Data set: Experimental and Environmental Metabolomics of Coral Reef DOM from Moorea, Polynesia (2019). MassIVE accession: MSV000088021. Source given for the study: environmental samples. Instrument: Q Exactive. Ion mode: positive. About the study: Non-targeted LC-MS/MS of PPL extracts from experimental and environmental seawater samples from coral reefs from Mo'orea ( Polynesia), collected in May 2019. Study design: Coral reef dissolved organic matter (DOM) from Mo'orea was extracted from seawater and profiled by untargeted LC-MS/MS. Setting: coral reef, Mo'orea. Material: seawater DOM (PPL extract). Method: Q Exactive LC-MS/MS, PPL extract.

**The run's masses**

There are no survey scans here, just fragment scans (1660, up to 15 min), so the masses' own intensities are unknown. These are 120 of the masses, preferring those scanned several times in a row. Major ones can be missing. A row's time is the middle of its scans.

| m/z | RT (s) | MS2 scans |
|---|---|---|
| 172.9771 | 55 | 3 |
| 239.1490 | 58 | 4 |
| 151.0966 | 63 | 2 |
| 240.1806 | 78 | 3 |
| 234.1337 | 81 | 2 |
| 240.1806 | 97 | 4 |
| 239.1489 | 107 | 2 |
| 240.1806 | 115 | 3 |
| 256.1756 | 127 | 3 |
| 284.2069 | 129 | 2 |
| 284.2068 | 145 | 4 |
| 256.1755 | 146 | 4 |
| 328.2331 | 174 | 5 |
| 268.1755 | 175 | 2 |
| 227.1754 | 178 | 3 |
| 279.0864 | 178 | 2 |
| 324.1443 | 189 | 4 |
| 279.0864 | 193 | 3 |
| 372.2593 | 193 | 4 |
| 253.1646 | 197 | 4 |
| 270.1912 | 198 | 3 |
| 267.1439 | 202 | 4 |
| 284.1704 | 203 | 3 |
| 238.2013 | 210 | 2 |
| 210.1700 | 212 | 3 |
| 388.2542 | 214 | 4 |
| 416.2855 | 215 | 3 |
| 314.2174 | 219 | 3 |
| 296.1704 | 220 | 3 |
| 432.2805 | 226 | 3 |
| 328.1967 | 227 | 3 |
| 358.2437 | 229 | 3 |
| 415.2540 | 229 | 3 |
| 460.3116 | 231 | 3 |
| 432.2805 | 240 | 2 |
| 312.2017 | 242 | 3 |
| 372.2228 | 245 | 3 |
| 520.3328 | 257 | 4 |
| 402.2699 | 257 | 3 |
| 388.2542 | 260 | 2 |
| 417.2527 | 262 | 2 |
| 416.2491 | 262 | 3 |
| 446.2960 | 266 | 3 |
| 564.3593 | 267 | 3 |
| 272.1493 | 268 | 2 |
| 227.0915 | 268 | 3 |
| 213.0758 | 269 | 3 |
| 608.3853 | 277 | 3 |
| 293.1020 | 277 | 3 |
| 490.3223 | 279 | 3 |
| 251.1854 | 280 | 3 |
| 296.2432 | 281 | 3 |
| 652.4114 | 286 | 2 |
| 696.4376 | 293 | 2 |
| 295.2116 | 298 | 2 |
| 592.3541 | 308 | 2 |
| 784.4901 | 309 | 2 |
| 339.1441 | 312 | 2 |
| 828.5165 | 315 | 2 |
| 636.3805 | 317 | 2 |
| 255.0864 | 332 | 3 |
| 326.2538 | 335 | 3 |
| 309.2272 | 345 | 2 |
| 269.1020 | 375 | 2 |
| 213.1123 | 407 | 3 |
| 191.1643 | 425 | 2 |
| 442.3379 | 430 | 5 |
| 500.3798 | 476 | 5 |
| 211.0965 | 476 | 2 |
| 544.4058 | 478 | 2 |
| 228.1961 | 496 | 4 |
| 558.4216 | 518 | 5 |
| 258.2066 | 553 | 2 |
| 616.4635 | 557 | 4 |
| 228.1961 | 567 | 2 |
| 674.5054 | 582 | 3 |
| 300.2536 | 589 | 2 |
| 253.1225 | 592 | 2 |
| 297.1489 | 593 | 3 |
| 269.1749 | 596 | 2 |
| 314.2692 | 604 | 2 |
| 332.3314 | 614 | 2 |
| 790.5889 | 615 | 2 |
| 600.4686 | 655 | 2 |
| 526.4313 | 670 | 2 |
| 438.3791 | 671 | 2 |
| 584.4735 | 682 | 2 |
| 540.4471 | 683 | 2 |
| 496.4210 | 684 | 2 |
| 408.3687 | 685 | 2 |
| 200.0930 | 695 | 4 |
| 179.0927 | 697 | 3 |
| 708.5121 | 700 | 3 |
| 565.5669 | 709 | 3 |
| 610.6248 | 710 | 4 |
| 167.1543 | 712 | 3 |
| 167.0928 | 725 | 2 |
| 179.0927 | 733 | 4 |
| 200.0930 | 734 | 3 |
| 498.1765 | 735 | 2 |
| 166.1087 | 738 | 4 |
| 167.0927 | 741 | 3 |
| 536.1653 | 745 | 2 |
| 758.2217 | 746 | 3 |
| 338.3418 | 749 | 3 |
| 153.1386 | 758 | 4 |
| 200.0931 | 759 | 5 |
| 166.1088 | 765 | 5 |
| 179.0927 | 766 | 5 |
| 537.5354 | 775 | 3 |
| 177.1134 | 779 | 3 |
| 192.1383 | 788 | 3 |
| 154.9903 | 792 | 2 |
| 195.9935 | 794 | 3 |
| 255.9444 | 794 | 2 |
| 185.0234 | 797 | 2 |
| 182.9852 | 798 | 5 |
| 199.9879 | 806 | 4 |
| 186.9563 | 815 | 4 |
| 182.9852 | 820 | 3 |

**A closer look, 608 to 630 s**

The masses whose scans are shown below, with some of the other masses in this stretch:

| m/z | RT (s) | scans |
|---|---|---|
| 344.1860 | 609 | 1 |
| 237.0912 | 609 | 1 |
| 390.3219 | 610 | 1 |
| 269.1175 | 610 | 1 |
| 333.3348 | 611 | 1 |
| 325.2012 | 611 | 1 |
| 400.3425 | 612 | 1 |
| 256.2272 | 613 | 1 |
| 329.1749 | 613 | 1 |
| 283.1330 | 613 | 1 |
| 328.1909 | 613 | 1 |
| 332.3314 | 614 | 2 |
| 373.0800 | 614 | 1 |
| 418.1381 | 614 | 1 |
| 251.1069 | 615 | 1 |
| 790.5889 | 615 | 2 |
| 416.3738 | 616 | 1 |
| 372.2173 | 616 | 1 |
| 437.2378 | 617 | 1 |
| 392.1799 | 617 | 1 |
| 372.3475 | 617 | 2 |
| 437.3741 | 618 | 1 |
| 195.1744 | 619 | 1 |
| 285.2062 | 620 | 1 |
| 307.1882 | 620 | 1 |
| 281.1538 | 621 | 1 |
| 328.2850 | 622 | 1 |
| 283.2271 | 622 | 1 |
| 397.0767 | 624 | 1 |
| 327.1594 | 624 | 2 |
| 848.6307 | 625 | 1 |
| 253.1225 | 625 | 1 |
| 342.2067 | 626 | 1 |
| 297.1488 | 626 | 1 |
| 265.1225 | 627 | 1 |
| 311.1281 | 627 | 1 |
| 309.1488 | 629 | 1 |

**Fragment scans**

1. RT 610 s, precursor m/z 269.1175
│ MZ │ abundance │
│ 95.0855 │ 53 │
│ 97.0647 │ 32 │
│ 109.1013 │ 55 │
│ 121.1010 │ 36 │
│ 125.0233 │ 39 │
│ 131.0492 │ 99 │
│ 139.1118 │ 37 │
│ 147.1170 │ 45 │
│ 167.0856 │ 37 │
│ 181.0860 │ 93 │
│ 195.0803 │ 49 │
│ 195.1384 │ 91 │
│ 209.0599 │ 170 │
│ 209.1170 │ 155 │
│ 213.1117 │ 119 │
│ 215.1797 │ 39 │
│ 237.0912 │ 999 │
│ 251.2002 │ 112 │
Likely formula C17H16O3 ([M+H]+, ion C17H17O3+). Confidence 0.83.
Peak formulas, by exact mass:
  95.0855 C7H11+
  131.0492 C9H7O+
  181.0860 C10H13O3+ (loss of C7H4)
  195.0803 C14H11O+ (loss of C3H6O2)
  209.0599 C14H9O2+ (loss of C3H8O)
  237.0912 C16H13O2+ (loss of CH4O)

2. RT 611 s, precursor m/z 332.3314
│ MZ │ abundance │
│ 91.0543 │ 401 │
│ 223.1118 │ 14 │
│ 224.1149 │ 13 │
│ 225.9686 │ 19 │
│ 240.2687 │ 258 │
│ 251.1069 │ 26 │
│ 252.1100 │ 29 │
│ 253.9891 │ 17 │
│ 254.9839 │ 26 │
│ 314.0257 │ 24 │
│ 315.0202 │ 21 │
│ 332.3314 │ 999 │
[M]+ of C23H42N: Benzyl-dimethyl-tetradecylammonium, CCCCCCCCCCCCCC[N+](C)(C)Cc1ccccc1, or an isomer much like it. Confidence 0.98. Likely class: Benzene and substituted derivatives.
Peak formulas, by exact mass:
  91.0543 C7H7+
  240.2687 C16H34N+ (loss of C7H8)
  332.3314 C23H42N+ (precursor)
Ranked candidates:
  Benzyl-dimethyl-tetradecylammonium, CCCCCCCCCCCCCC[N+](C)(C)Cc1ccccc1 as [M]+: 0.44
  N-benzylhexadecan-1-amine, CCCCCCCCCCCCCCCCNCc1ccccc1 as [M+H]+: 0.04
  Piptamine(antibiotic), CCCCCCCCCCCCCCCN(C)Cc1ccccc1 as [M+H]+: 0.04
  none of these: 0.48

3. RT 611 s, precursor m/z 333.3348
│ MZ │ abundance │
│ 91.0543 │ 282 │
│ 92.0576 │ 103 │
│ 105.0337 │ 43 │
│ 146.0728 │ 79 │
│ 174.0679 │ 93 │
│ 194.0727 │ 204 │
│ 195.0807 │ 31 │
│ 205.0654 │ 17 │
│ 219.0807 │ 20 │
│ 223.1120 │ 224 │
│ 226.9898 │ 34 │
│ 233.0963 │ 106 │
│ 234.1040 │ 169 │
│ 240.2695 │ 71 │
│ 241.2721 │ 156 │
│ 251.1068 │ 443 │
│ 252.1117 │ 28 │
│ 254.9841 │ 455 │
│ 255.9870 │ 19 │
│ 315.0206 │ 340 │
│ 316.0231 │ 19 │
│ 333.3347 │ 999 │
Ion formula probably C23H42N+. What was isolated is the M+1 isotope of that ion.

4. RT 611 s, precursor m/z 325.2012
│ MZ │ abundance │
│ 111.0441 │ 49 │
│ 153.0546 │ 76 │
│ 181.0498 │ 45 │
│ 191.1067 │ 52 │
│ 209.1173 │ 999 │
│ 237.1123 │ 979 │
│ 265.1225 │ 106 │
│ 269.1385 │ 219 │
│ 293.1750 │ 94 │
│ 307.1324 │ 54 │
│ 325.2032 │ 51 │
Likely formula C18H28O5 ([M+H]+, ion C18H29O5+). Confidence 0.84.
Peak formulas, by exact mass:
  111.0441 C6H7O2+
  153.0546 C8H9O3+
  181.0498 C9H9O4+
  191.1067 C12H15O2+
  209.1173 C12H17O3+
  237.1123 C13H17O4+ (loss of C5H12O)
  269.1385 C14H21O5+ (loss of C4H8)
  293.1750 C17H25O4+ (loss of CH4O)
  325.2032 C18H29O5+ (precursor)

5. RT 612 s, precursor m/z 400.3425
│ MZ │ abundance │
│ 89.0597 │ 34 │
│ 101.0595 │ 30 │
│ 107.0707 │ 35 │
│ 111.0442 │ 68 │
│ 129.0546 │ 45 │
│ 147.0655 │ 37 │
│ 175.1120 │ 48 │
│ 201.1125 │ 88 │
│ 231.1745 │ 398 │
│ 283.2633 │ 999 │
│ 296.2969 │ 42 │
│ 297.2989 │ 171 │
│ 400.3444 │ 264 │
Ion formula probably C23H46NO4+. Confidence 0.68.
Peak formulas, by exact mass:
  111.0442 C6H7O2+
  129.0546 C6H9O3+
  175.1120 C12H15O+
  201.1125 C10H17O4+
  283.2633 C18H35O2+
  296.2969 C19H38NO+
  400.3444 C23H46NO4+ (precursor)

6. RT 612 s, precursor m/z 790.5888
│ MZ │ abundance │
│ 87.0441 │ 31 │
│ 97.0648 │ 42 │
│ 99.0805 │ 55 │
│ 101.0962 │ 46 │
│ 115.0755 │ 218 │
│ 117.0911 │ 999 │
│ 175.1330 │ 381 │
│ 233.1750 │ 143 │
Likely CC(O)COC(C)COC(C)COC(C)COC(C)COC(C)COC(C)COC(C)COC(C)COC(C)COC(C)COC(C)COC(C)CO (C39H80O14, [M+NH4]+). Confidence 0.76. Likely class: Organooxygen compounds.
Peak formulas, by exact mass:
  97.0648 C6H9O+
  99.0805 C6H11O+
  101.0962 C6H13O+
  115.0755 C6H11O2+
  117.0911 C6H13O2+
  175.1330 C9H19O3+
  233.1750 C12H25O4+
Ranked candidates for C39H80O14 [M+NH4]+:
  CC(O)COC(C)COC(C)COC(C)COC(C)COC(C)COC(C)COC(C)COC(C)COC(C)COC(C)COC(C)COC(C)CO: 0.76
  none of these: 0.24

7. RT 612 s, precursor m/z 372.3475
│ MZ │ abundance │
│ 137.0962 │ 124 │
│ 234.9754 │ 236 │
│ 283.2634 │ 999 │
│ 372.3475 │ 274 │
Ion formula probably C22H46NO3+. Confidence 0.53.
Peak formulas, by exact mass:
  137.0962 C9H13O+
  283.2634 C18H35O2+ (loss of C4H11NO)
  372.3475 C22H46NO3+ (precursor)
Ranked candidates:
  3-hydroxybutyl (Z)-octadec-9-enoate, CCCCCCCCC=CCCCCCCCC(=O)OCCC(C)O as [M+NH4]+: 0.10
  2-hexadecanoyloxyethyl-(2-hydroxyethyl)-dimethylazanium, CCCCCCCCCCCCCCCC(=O)OCC[N+](C)(C)CCO as [M]+: 0.04
  none of these: 0.86

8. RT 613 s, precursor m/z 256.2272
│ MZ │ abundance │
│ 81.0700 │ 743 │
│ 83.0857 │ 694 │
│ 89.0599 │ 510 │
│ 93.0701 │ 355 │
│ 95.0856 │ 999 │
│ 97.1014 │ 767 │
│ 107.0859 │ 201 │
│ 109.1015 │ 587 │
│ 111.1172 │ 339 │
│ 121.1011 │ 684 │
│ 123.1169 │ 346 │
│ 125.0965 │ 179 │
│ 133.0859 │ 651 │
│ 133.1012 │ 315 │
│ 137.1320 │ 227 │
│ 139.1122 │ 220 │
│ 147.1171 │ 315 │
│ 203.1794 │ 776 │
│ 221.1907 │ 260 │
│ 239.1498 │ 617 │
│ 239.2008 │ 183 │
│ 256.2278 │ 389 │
Composition C15H30NO2+; not identified further. Confidence 0.99.
Peak formulas, by exact mass:
  81.0700 C6H9+
  83.0857 C6H11+
  93.0701 C7H9+
  95.0856 C7H11+
  97.1014 C7H13+
  107.0859 C8H11+
  109.1015 C8H13+
  111.1172 C8H15+
  121.1011 C9H13+
  123.1169 C9H15+
  125.0965 C8H13O+
  133.1012 C10H13+
  137.1320 C10H17+
  139.1122 C9H15O+
  203.1794 C15H23+ (loss of 2 H2O + NH3)
  221.1907 C15H25O+ (loss of H2O + NH3)
  239.2008 C15H27O2+ (loss of NH3)
  256.2278 C15H30NO2+ (precursor)

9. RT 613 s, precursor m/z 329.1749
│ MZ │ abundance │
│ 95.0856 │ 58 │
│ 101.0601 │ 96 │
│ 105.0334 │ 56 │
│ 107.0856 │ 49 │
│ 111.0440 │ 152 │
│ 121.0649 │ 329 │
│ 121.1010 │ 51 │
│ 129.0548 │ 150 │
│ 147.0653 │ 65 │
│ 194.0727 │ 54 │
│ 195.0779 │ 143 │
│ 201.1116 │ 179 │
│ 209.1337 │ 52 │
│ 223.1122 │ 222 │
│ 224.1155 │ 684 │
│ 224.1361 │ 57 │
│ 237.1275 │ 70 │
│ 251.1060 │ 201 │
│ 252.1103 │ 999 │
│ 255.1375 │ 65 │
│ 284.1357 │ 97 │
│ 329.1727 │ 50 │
Ion formula probably C20H25O4+. Some main peaks are unassigned, so the spectrum may be mixed.

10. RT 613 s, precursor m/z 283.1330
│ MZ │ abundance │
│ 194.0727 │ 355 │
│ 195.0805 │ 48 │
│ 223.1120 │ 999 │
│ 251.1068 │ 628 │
Likely formula C18H18O3 ([M+H]+, ion C18H19O3+). Confidence 0.86.
Peak formulas, by exact mass:
  195.0805 C14H11O+ (loss of C4H8O2)
  223.1120 C16H15O+ (loss of C2H4O2)
  251.1068 C17H15O2+ (loss of CH4O)

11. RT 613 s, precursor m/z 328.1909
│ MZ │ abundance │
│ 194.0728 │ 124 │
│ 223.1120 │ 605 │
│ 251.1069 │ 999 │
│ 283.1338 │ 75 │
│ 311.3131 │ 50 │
Composition C20H26NO3+; not identified further. Confidence 0.96.
Peak formulas, by exact mass:
  223.1120 C16H15O+
  251.1069 C17H15O2+
  283.1338 C18H19O3+ (loss of C2H7N)

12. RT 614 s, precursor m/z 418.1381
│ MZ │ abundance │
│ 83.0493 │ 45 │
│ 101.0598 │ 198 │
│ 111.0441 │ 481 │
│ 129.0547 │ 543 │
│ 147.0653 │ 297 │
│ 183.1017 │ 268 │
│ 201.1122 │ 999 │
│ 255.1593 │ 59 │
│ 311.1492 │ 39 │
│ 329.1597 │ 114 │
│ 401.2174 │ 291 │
Formula candidates: C17H24NO11+ 0.10. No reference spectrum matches.

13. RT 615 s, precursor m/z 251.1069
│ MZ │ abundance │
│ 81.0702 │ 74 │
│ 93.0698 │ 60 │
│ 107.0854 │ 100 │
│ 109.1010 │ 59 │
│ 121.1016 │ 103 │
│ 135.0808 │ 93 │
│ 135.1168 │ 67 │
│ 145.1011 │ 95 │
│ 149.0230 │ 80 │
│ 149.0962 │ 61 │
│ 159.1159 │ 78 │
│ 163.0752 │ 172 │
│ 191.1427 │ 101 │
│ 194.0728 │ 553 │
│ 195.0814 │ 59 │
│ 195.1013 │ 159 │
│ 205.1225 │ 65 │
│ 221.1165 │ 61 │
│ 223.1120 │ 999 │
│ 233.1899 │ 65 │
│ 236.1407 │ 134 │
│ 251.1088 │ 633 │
Ion formula probably C17H15O2+. Confidence 0.81.
Peak formulas, by exact mass:
  81.0702 C6H9+
  93.0698 C7H9+
  135.0808 C9H11O+
  163.0752 C10H11O2+ (loss of C7H4)
  195.0814 C14H11O+ (loss of C3H4O)
  223.1120 C16H15O+ (loss of CO)
  251.1088 C17H15O2+ (precursor)

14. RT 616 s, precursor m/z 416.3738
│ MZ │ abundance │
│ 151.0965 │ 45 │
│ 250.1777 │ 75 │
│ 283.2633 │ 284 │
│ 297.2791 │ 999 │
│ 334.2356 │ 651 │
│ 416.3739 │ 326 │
Composition C24H50NO4+; not identified further. Confidence 0.98.
Peak formulas, by exact mass:
  151.0965 C6H15O4+
  283.2633 C18H35O2+
  297.2791 C19H37O2+
  416.3739 C24H50NO4+ (precursor)

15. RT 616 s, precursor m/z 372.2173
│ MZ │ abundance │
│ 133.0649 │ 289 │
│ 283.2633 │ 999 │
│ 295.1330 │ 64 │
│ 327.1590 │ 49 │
Ion formula probably C22H30NO4+. Some main peaks are unassigned, so the spectrum may be mixed.

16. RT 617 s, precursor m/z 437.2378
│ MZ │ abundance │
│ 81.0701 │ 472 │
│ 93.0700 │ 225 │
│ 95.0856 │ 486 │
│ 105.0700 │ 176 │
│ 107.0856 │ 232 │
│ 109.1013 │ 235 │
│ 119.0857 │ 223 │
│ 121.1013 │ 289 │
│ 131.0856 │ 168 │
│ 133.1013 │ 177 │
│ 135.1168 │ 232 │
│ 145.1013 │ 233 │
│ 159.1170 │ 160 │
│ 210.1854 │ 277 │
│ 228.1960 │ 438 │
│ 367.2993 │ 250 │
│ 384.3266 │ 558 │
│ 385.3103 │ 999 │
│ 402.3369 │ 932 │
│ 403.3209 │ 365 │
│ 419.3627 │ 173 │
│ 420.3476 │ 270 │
Small ions: 159.1170 C12H15+, 145.1013 C11H13+, 135.1168 C10H15+, 133.1013 C10H13+, 131.0856 C10H11+, 121.1013 C9H13+, 119.0857 C9H11+, 109.1013 C8H13+, 107.0856 C8H11+, 105.0700 C8H9+, 95.0856 C7H11+, 93.0700 C7H9+, 81.0701 C6H9+. No formula scored well. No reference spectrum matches.

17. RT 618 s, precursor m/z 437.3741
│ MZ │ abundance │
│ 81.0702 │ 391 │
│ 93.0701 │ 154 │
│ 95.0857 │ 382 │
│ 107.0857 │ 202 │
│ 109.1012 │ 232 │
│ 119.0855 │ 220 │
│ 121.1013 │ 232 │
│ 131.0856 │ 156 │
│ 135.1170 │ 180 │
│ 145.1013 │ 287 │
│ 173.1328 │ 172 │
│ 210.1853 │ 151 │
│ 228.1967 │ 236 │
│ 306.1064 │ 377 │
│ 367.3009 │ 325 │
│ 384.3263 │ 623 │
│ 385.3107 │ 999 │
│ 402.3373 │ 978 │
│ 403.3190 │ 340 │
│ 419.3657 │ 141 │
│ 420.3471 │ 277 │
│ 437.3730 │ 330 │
Mass differences fit NH3 to 420.3471, H2O to 419.3657, H2O + NH3 to 402.3373. Formula candidates: C26H49N2O3+ 0.92. Top candidate: [M+H]+ of C26H48N2O3. If C26H49N2O3+: fragment formulas: 420.3471 C26H46NO3+, 419.3657 C26H47N2O2+, 402.3373 C26H44NO2+, 384.3263 C26H42NO+, 228.1967 C13H26NO2+, 210.1853 C13H24NO+, 173.1328 C13H17+, 145.1013 C11H13+, 135.1170 C10H15+, 131.0856 C10H11+, 121.1013 C9H13+, 119.0855 C9H11+, 109.1012 C8H13+, 107.0857 C8H11+, 95.0857 C7H11+, 93.0701 C7H9+, 81.0702 C6H9+. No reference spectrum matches.

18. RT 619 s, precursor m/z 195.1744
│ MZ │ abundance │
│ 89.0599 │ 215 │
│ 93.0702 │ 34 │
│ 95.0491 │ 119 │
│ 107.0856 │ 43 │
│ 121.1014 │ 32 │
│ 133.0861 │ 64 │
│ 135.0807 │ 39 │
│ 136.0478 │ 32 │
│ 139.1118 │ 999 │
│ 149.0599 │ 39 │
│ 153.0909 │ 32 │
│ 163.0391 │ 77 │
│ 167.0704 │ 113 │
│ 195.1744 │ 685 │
Likely formula C13H22O ([M+H]+, ion C13H23O+). Confidence 0.85.
Peak formulas, by exact mass:
  95.0491 C6H7O+
  107.0856 C8H11+ (loss of C5H12O)
  139.1118 C9H15O+ (loss of C4H8)
  195.1744 C13H23O+ (precursor)

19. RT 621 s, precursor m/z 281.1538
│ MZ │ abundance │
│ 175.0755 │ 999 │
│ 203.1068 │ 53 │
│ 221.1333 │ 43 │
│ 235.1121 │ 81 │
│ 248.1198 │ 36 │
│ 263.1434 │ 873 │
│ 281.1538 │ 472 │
Likely formula C19H20O2 ([M+H]+, ion C19H21O2+). Confidence 0.84.
Peak formulas, by exact mass:
  175.0755 C11H11O2+
  203.1068 C13H15O2+ (loss of C6H6)
  221.1333 C17H17+ (loss of C2H4O2)
  235.1121 C17H15O+ (loss of C2H6O)
  263.1434 C19H19O+ (loss of H2O)
  281.1538 C19H21O2+ (precursor)

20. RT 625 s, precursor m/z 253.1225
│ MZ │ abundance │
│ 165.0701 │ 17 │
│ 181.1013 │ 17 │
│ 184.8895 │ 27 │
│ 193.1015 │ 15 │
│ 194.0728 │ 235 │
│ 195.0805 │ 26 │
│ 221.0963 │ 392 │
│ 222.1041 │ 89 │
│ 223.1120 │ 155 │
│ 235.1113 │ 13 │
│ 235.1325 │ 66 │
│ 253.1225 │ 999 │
Composition C17H17O2+; not identified further. Confidence 1.00.
Peak formulas, by exact mass:
  165.0701 C13H9+ (loss of C4H8O2)
  181.1013 C14H13+ (loss of C3H4O2)
  195.0805 C14H11O+ (loss of C3H6O)
  221.0963 C16H13O+ (loss of CH4O)
  223.1120 C16H15O+ (loss of CH2O)
  253.1225 C17H17O2+ (precursor)

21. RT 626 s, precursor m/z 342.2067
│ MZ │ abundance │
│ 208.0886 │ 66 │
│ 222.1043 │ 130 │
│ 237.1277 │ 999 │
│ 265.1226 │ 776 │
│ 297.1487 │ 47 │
Composition C21H28NO3+; not identified further. Confidence 0.91.
Peak formulas, by exact mass:
  237.1277 C17H17O+
  265.1226 C18H17O2+
  297.1487 C19H21O3+ (loss of C2H7N)

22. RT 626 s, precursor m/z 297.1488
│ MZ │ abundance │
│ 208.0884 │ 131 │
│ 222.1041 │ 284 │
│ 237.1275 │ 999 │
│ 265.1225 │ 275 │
Composition C19H21O3+; not identified further. Confidence 0.99.
Peak formulas, by exact mass:
  237.1275 C17H17O+ (loss of C2H4O2)
  265.1225 C18H17O2+ (loss of CH4O)

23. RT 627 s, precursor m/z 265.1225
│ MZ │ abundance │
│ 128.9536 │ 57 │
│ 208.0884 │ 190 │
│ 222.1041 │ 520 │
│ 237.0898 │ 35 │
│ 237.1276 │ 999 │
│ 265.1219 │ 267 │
Composition C18H17O2+; not identified further. Confidence 0.99.
Peak formulas, by exact mass:
  237.1276 C17H17O+ (loss of CO)
  265.1219 C18H17O2+ (precursor)

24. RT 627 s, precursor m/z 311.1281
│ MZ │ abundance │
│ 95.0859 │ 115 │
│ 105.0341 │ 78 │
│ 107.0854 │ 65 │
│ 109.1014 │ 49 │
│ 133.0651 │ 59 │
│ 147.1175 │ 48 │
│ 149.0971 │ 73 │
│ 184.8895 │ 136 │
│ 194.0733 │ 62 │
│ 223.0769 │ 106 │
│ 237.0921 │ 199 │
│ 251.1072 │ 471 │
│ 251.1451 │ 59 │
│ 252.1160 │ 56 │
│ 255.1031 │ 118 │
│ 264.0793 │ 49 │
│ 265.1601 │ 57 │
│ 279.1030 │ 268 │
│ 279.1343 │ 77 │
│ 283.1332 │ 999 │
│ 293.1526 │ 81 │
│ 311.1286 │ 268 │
Composition C19H19O4+; not identified further. Confidence 1.00.
Peak formulas, by exact mass:
  95.0859 C7H11+
  105.0341 C7H5O+
  107.0854 C8H11+
  109.1014 C8H13+
  133.0651 C9H9O+
  147.1175 C11H15+
  149.0971 C10H13O+
  223.0769 C15H11O2+ (loss of C4H8O2)
  237.0921 C16H13O2+ (loss of C3H6O2)
  251.1072 C17H15O2+ (loss of C2H4O2)
  255.1031 C16H15O3+ (loss of C3H4O)
  279.1030 C18H15O3+ (loss of CH4O)
  283.1332 C18H19O3+ (loss of CO)
  311.1286 C19H19O4+ (precursor)

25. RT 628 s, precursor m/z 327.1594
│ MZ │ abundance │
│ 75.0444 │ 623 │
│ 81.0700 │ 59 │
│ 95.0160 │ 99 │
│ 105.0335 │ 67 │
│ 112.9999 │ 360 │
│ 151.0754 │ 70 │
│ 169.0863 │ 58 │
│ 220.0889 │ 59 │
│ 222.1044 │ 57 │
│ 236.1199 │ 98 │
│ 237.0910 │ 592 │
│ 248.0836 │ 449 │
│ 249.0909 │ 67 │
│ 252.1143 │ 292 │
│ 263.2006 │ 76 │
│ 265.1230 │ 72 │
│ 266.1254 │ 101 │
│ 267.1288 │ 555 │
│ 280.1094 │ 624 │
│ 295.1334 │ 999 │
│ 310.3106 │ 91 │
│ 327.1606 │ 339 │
Likely formula C20H22O4 ([M+H]+, ion C20H23O4+). Confidence 0.91.
Peak formulas, by exact mass:
  75.0444 C3H7O2+
  81.0700 C6H9+
  105.0335 C7H5O+
  151.0754 C9H11O2+
  169.0863 C9H13O3+
  237.0910 C16H13O2+ (loss of C4H10O2)
  249.0909 C17H13O2+
  265.1230 C18H17O2+ (loss of C2H6O2)
  295.1334 C19H19O3+ (loss of CH4O)
  327.1606 C20H23O4+ (precursor)

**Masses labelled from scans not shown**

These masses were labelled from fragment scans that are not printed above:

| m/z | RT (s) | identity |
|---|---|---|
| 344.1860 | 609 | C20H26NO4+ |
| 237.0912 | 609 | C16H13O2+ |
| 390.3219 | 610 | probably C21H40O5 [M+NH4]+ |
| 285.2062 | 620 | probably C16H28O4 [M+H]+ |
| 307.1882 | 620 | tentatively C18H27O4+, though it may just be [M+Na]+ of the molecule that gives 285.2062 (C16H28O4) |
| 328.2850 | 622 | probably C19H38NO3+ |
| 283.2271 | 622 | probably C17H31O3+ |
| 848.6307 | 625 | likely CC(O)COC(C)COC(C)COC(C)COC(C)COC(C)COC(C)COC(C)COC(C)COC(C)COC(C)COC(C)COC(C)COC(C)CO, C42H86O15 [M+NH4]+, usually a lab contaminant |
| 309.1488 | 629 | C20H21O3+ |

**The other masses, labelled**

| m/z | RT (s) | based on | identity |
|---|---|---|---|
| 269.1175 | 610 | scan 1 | probably C17H16O3 [M+H]+ |
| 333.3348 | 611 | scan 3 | perhaps an isotope peak of C23H42N+ |
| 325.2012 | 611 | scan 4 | probably C18H28O5 [M+H]+ |
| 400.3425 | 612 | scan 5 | tentatively C23H46NO4+ |
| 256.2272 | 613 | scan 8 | C15H30NO2+ |
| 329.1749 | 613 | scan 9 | tentatively C20H25O4+ (the spectrum may be mixed) |
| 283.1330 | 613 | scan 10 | probably C18H18O3 [M+H]+ |
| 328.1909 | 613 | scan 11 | C20H26NO3+ |
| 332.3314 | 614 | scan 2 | Benzyl-dimethyl-tetradecylammonium or an isomer, C23H42N [M]+, usually a lab contaminant |
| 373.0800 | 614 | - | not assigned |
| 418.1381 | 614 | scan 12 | not assigned |
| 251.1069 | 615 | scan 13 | tentatively C17H15O2+ |
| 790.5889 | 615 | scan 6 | likely CC(O)COC(C)COC(C)COC(C)COC(C)COC(C)COC(C)COC(C)COC(C)COC(C)COC(C)COC(C)COC(C)CO, C39H80O14 [M+NH4]+, usually a lab contaminant |
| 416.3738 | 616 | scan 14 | C24H50NO4+ |
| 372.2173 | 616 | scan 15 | tentatively C22H30NO4+ (the spectrum may be mixed) |
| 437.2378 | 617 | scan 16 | not assigned |
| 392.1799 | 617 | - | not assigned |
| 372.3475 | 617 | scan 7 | tentatively C22H46NO3+ |
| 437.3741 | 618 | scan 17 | not assigned |
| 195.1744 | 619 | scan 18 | probably C13H22O [M+H]+ |
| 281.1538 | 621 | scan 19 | probably C19H20O2 [M+H]+ |
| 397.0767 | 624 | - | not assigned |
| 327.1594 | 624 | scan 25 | probably C20H22O4 [M+H]+ |
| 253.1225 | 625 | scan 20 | C17H17O2+ |
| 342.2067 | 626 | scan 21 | C21H28NO3+ |
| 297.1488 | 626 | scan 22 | C19H21O3+ |
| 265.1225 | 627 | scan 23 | C18H17O2+ |
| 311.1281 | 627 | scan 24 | C19H19O4+ |